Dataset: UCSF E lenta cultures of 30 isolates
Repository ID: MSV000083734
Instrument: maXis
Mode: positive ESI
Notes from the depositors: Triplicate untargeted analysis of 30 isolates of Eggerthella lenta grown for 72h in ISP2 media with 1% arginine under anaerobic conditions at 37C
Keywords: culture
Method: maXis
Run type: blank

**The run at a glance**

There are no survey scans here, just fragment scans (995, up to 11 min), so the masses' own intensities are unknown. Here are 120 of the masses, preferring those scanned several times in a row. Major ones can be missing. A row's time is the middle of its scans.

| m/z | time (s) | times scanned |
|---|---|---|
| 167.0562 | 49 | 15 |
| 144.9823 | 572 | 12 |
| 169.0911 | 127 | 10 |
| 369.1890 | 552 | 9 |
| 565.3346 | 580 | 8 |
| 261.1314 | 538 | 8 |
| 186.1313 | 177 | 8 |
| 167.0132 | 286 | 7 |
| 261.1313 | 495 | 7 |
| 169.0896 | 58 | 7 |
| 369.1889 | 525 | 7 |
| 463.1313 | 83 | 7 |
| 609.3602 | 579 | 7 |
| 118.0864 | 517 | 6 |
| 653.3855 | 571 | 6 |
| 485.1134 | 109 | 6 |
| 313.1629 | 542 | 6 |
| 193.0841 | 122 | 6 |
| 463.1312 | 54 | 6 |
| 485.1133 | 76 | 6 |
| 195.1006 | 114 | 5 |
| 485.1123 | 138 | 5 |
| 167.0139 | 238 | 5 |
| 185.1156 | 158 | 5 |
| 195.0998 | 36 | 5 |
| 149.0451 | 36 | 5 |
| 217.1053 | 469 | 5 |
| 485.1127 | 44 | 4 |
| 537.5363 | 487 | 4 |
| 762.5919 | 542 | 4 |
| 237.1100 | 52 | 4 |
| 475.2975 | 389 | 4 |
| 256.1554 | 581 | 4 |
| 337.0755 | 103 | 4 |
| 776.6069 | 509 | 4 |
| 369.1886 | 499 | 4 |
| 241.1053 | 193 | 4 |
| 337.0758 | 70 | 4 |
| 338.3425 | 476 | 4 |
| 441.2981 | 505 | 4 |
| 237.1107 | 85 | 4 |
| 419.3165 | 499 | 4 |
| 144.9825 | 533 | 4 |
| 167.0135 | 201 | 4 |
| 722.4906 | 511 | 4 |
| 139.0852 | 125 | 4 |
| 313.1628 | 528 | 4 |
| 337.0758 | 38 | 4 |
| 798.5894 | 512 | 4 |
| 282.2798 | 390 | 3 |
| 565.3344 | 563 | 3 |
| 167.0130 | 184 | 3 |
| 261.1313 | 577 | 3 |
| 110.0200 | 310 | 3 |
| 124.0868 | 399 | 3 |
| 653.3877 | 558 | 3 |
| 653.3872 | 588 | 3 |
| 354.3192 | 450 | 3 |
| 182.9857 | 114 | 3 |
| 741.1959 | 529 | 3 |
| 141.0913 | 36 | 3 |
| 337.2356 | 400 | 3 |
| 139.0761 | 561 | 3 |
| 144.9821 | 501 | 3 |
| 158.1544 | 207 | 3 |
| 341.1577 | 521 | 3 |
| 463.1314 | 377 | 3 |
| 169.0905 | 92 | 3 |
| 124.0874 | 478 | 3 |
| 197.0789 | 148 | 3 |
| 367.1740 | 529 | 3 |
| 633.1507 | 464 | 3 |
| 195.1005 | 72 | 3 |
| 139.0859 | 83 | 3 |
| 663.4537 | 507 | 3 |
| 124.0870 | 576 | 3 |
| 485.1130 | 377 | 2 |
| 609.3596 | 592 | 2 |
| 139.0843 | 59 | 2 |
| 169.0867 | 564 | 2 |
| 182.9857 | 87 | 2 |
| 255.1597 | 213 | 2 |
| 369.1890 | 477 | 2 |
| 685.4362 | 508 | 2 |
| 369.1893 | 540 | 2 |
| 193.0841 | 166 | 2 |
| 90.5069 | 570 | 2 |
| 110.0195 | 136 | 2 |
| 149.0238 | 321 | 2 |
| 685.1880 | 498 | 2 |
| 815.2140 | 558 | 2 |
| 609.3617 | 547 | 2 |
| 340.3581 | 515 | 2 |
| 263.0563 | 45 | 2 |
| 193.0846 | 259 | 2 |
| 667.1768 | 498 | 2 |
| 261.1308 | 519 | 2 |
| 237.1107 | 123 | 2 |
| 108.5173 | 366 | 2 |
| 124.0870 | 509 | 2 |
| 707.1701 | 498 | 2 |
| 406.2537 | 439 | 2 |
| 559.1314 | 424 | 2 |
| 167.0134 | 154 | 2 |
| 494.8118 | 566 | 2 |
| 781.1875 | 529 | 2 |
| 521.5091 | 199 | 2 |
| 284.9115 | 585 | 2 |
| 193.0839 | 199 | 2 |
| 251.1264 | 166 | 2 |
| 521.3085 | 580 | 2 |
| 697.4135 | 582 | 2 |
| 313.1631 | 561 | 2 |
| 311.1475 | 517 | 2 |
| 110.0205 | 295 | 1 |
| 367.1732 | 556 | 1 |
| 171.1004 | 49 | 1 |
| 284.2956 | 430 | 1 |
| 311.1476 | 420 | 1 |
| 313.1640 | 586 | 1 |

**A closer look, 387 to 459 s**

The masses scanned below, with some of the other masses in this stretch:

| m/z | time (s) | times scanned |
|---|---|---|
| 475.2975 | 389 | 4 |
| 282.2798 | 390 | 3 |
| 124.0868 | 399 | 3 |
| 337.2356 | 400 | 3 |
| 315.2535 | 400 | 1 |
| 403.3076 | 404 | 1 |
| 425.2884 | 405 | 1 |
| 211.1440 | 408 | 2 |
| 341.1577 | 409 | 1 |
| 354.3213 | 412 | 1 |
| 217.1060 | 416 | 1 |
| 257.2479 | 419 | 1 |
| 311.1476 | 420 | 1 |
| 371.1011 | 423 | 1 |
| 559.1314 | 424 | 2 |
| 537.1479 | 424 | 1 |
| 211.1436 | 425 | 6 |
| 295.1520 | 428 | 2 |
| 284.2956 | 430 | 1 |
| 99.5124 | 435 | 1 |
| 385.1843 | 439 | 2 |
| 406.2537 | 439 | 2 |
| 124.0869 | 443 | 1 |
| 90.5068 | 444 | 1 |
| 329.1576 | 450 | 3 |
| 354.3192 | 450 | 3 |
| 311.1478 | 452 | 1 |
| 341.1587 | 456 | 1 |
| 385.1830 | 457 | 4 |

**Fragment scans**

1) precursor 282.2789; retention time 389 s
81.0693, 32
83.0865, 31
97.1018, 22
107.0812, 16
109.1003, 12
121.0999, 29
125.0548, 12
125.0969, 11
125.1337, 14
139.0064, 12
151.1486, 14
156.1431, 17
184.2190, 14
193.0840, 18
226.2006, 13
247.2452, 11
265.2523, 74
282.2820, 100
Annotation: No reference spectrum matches. Ranked ion formulas (unconfirmed): C18H36NO+ 0.82. The first would be C18H35NO as [M+H]+. Under C18H36NO+: fragment formulas: 265.2523 C18H33O+, 151.1486 C11H19+, 125.1337 C9H17+, 125.0969 C8H13O+, 97.1018 C7H13+, 83.0865 C6H11+, 81.0693 C6H9+. Precursor loses NH3 to 265.2523.

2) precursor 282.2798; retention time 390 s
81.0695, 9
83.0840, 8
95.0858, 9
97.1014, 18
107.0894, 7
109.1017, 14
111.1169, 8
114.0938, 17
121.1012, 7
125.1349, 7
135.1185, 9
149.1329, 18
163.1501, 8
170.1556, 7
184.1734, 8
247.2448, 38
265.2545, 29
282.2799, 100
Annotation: The ion is C18H36NO+.

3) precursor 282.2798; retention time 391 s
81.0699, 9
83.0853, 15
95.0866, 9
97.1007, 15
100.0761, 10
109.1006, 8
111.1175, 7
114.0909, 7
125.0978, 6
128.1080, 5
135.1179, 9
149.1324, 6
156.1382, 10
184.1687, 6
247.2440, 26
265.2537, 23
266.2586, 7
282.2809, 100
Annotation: A weak lead: FA 18:1 amide, C18H35NO, [M+H]+. (p = 0.51).
Peak assignments: m/z 81.0699 C6H9+; m/z 83.0853 C6H11+; m/z 95.0866 C7H11+; m/z 97.1007 C7H13+; m/z 100.0761 C5H10NO+; m/z 109.1006 C8H13+; m/z 111.1175 C8H15+; m/z 114.0909 C6H12NO+; m/z 128.1080 C7H14NO+; m/z 135.1179 C10H15+; m/z 149.1324 C11H17+; m/z 156.1382 C9H18NO+; m/z 184.1687 C11H22NO+; m/z 247.2440 C18H31+; m/z 265.2537 C18H33O+; m/z 282.2809 precursor

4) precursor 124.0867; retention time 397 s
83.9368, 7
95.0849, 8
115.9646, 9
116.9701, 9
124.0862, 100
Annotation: Ion formula probably C6H10N3+. A better scan would help confirm this.

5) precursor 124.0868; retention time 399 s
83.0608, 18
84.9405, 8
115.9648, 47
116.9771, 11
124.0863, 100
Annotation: The ion is C6H10N3+. A better scan would help confirm this.

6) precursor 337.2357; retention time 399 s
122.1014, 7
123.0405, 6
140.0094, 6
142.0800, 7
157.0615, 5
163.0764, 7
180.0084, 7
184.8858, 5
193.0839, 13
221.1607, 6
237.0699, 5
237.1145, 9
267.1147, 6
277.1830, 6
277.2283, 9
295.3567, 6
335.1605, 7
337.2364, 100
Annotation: The ion is C18H34NaO4+. This ion alone may not settle the call.

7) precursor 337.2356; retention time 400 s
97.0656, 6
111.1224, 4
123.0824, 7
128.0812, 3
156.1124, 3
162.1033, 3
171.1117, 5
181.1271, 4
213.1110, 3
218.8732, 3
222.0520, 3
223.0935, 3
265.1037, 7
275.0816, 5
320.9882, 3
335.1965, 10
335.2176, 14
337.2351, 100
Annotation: The ion is C18H34NaO4+. This ion alone may not settle the call.

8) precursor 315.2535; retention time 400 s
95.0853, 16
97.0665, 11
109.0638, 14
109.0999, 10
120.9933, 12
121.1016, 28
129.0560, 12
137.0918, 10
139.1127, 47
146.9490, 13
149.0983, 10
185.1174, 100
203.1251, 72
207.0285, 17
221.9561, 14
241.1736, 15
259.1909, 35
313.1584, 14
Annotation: [M+H]+ of C18H34O4; best candidate, uncertain: Dibutyl sebacate, CCCCOC(=O)CCCCCCCCC(=O)OCCCC. (p = 0.57). Class: Fatty Acyls.
Structure candidates for C18H34O4 [M+H]+, most likely first: Dibutyl sebacate, CCCCOC(=O)CCCCCCCCC(=O)OCCCC, p=57%; 10-octoxy-10-oxodecanoic acid, CCCCCCCCOC(=O)CCCCCCCCC(=O)O, p=5%; none of these, p=38%
Peak assignments: m/z 95.0853 C7H11+; m/z 121.1016 C9H13+; m/z 139.1127 C9H15O+; m/z 185.1174 C10H17O3+; m/z 259.1909 C14H27O4+

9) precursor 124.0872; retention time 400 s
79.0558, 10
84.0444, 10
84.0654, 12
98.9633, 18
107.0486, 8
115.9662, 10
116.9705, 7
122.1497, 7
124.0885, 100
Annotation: Ion formula probably C6H10N3+.

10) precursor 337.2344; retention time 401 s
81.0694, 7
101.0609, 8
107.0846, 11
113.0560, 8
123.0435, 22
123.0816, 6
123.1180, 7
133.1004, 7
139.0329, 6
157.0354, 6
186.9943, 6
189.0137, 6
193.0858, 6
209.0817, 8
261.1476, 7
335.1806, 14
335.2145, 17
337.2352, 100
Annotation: Elutes with scan 8, and the two masses fit one molecule, C18H34O4, as [M+H]+ there and [M+Na]+ here. That would make the ion C18H34NaO4+.

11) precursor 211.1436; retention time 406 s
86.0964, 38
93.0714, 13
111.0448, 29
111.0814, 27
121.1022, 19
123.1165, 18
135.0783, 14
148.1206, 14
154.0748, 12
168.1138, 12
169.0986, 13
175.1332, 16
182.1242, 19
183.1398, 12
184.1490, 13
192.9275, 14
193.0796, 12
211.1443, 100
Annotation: Ion formula probably C11H19N2O2+. A better scan would help confirm this.

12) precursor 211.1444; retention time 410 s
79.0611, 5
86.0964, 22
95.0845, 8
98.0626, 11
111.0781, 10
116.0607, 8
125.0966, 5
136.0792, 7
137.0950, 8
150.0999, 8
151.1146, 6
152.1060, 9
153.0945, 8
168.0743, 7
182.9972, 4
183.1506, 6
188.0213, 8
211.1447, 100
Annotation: Likely formula C11H18N2O2 ([M+H]+, ion C11H19N2O2+).

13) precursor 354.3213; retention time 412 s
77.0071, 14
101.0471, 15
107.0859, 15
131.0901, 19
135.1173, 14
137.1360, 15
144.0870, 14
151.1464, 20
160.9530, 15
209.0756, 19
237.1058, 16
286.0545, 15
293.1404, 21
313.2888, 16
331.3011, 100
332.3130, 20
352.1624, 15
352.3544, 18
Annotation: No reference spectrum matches. Formula: undetermined. Small ions: 135.1173 C10H15+, 107.0859 C8H11+.

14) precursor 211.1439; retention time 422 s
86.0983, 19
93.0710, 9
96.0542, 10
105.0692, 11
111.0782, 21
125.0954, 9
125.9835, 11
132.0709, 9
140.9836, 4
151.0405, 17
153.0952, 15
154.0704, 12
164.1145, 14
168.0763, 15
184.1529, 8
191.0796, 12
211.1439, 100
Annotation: Ion formula probably C11H19N2O2+. A better scan would help confirm this. Some main peaks are unassigned, so the spectrum may be mixed.

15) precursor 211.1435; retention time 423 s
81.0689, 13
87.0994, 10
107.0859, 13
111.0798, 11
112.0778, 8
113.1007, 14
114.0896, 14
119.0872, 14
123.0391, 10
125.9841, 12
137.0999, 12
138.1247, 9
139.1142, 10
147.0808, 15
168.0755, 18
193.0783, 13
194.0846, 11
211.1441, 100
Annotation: Ion formula probably C11H19N2O2+. A better scan would help confirm this.

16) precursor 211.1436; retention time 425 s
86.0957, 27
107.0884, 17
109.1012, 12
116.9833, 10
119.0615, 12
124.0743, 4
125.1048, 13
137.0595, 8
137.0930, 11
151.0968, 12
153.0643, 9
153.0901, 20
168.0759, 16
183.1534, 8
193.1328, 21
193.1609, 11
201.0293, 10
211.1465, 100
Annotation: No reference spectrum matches. Formula: undetermined. Precursor loses H2O to 193.1328. Small ions: 109.1012 C8H13+, 86.0957 C5H12N+. Possible markers: 86.0957 (leucine or isoleucine immonium).

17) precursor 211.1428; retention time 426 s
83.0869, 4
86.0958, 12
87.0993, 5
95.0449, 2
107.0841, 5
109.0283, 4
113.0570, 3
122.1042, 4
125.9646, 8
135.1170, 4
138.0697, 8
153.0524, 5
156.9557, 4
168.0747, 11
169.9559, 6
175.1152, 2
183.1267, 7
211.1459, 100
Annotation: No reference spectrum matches. Formula: undetermined. Small ions: 135.1170 C10H15+, 86.0958 C5H12N+. Possible markers: 86.0958 (leucine or isoleucine immonium).

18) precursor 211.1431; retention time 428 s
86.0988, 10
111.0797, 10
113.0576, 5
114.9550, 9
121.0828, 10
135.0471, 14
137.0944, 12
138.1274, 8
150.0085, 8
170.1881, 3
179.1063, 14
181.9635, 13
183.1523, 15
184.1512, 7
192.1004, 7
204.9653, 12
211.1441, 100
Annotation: The ion is C11H19N2O2+. A better scan would help confirm this.

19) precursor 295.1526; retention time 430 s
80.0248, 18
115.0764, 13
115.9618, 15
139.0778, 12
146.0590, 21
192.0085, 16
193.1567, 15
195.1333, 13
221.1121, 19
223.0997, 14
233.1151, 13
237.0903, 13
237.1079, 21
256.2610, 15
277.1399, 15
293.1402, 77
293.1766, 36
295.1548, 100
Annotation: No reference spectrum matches. Formula: undetermined. Small ions: 115.0764 C6H11O2+.

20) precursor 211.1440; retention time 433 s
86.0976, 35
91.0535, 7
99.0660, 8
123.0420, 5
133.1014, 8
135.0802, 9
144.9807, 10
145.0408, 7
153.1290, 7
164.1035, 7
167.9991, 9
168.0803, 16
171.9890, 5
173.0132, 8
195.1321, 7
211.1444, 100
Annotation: Ion formula probably C11H19N2O2+. A better scan would help confirm this.

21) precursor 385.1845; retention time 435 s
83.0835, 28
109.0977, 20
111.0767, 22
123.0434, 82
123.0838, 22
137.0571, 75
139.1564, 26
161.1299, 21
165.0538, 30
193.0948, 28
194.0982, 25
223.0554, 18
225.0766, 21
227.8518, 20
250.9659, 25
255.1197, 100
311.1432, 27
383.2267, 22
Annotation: Ion formula probably C19H29O8+. A better scan would help confirm this. Some main peaks are unassigned, so the spectrum may be mixed.

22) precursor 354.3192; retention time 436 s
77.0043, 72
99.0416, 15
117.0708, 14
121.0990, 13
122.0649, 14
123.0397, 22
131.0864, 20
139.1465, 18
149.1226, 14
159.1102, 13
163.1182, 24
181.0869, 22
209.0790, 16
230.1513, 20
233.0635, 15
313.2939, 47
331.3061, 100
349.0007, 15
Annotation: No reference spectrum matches. Formula: undetermined. Small ions: 131.0864 C10H11+, 117.0708 C9H9+.

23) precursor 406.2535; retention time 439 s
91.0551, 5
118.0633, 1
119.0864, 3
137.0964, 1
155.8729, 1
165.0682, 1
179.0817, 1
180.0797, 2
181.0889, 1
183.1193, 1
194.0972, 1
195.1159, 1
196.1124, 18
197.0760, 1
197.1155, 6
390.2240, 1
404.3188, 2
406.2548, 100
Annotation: [M+H]+ of C30H31N, probably diAMS, CC(C)(c1ccccc1)c1ccc(Nc2ccc(C(C)(C)c3ccccc3)cc2)cc1. (p = 0.83).
Structure candidates for C30H31N [M+H]+, most likely first: diAMS, CC(C)(c1ccccc1)c1ccc(Nc2ccc(C(C)(C)c3ccccc3)cc2)cc1, p=83%; none of these, p=17%
Peak assignments: m/z 91.0551 C7H7+; m/z 119.0864 C9H11+ (*C(C)(C)c1ccccc1); m/z 194.0972 C14H12N+; m/z 196.1124 C14H14N+; m/z 390.2240 C29H28N+; m/z 406.2548 precursor

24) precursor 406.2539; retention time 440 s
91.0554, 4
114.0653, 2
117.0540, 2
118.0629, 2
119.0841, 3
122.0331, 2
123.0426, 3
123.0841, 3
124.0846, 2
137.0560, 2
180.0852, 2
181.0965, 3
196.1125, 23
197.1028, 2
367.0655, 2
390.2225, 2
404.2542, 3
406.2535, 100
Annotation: [M+H]+ of C30H31N; best candidate, uncertain: diAMS, CC(C)(c1ccccc1)c1ccc(Nc2ccc(C(C)(C)c3ccccc3)cc2)cc1. (p = 0.52).
Structure candidates for C30H31N [M+H]+, most likely first: diAMS, CC(C)(c1ccccc1)c1ccc(Nc2ccc(C(C)(C)c3ccccc3)cc2)cc1, p=52%; none of these, p=48%
Peak assignments: m/z 91.0554 C7H7+; m/z 196.1125 C14H14N+; m/z 390.2225 C29H28N+; m/z 406.2535 precursor

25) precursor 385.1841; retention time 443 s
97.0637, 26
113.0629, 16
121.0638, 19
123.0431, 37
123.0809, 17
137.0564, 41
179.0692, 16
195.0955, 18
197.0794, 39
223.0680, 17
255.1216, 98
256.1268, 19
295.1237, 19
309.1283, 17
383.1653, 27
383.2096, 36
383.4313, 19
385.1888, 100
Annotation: Ion formula probably C19H29O8+. A better scan would help confirm this.

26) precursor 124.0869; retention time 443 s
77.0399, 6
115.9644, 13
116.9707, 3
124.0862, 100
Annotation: Likely formula C6H9N3 ([M+H]+, ion C6H10N3+).

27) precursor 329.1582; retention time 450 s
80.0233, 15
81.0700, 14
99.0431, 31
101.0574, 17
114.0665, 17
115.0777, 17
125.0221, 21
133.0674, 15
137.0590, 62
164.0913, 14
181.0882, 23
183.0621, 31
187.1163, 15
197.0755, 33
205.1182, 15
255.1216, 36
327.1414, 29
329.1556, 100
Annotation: Ion formula probably C14H26NaO7+. This ion alone may not settle the call.

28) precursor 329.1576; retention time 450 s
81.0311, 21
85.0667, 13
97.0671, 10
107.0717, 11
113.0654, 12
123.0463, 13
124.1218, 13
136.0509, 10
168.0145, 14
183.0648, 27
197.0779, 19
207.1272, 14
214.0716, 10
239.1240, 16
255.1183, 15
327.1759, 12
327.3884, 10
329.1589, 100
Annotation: Ion formula probably C14H26NaO7+. This ion alone may not settle the call.

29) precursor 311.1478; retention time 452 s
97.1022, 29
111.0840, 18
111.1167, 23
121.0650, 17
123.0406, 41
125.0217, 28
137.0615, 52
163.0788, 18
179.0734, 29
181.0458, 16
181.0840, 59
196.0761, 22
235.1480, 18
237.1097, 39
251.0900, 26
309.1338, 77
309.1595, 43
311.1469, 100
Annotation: Ion formula probably C14H24NaO6+. A better scan would help confirm this.

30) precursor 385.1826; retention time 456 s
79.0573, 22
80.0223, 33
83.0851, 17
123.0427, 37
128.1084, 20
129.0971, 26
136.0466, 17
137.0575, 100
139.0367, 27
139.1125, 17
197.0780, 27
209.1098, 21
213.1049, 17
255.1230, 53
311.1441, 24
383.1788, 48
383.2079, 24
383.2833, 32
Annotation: Reads as siloxane background ion. A better scan would help confirm this. (p = 0.93)

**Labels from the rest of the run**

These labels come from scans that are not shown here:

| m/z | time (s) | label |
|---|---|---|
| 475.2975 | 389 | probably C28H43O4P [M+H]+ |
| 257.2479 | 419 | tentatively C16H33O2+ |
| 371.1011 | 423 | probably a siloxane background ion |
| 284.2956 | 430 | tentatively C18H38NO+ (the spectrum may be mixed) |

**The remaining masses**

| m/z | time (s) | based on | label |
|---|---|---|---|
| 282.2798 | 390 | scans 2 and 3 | tentatively FA 18:1 amide, C18H35NO [M+H]+, usually a lab contaminant |
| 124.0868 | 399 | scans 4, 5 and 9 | tentatively C6H10N3+ |
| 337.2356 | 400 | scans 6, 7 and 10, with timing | probably [M+Na]+ of the molecule that gives 315.2535 (tentatively Dibutyl sebacate), usually a lab contaminant |
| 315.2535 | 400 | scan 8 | tentatively Dibutyl sebacate, C18H34O4 [M+H]+, usually a lab contaminant |
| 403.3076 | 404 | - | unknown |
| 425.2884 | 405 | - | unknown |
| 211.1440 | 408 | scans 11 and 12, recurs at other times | probably C11H18N2O2 [M+H]+ (perhaps background, or a peak's tail) |
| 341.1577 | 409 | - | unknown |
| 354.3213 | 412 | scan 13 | unknown |
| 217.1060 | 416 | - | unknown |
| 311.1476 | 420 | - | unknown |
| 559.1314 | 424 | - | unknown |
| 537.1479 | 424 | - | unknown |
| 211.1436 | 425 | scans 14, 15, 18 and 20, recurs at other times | tentatively C11H19N2O2+ (the spectrum may be mixed) (perhaps background, or a peak's tail) |
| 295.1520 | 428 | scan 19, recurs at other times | unknown (perhaps background, or a peak's tail) |
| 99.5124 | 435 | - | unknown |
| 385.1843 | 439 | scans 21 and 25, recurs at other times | tentatively C19H29O8+ (the spectrum may be mixed) (perhaps background, or a peak's tail) |
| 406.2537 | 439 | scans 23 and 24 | likely diAMS, C30H31N [M+H]+, usually a lab contaminant |
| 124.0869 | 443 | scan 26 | probably C6H9N3 [M+H]+ |
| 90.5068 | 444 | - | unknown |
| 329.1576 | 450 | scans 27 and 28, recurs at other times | tentatively C14H26NaO7+ (perhaps background, or a peak's tail) |
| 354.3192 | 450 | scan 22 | unknown |
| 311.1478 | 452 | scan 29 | tentatively C14H24NaO6+ |
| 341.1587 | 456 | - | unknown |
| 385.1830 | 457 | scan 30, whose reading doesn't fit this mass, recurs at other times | unknown (perhaps background, or a peak's tail) |

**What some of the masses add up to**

- At 400 s, 2 masses probably come from one molecule, tentatively Dibutyl sebacate (C18H34O4), usually a lab contaminant: 315.2535 [M+H]+ and 337.2356 [M+Na]+.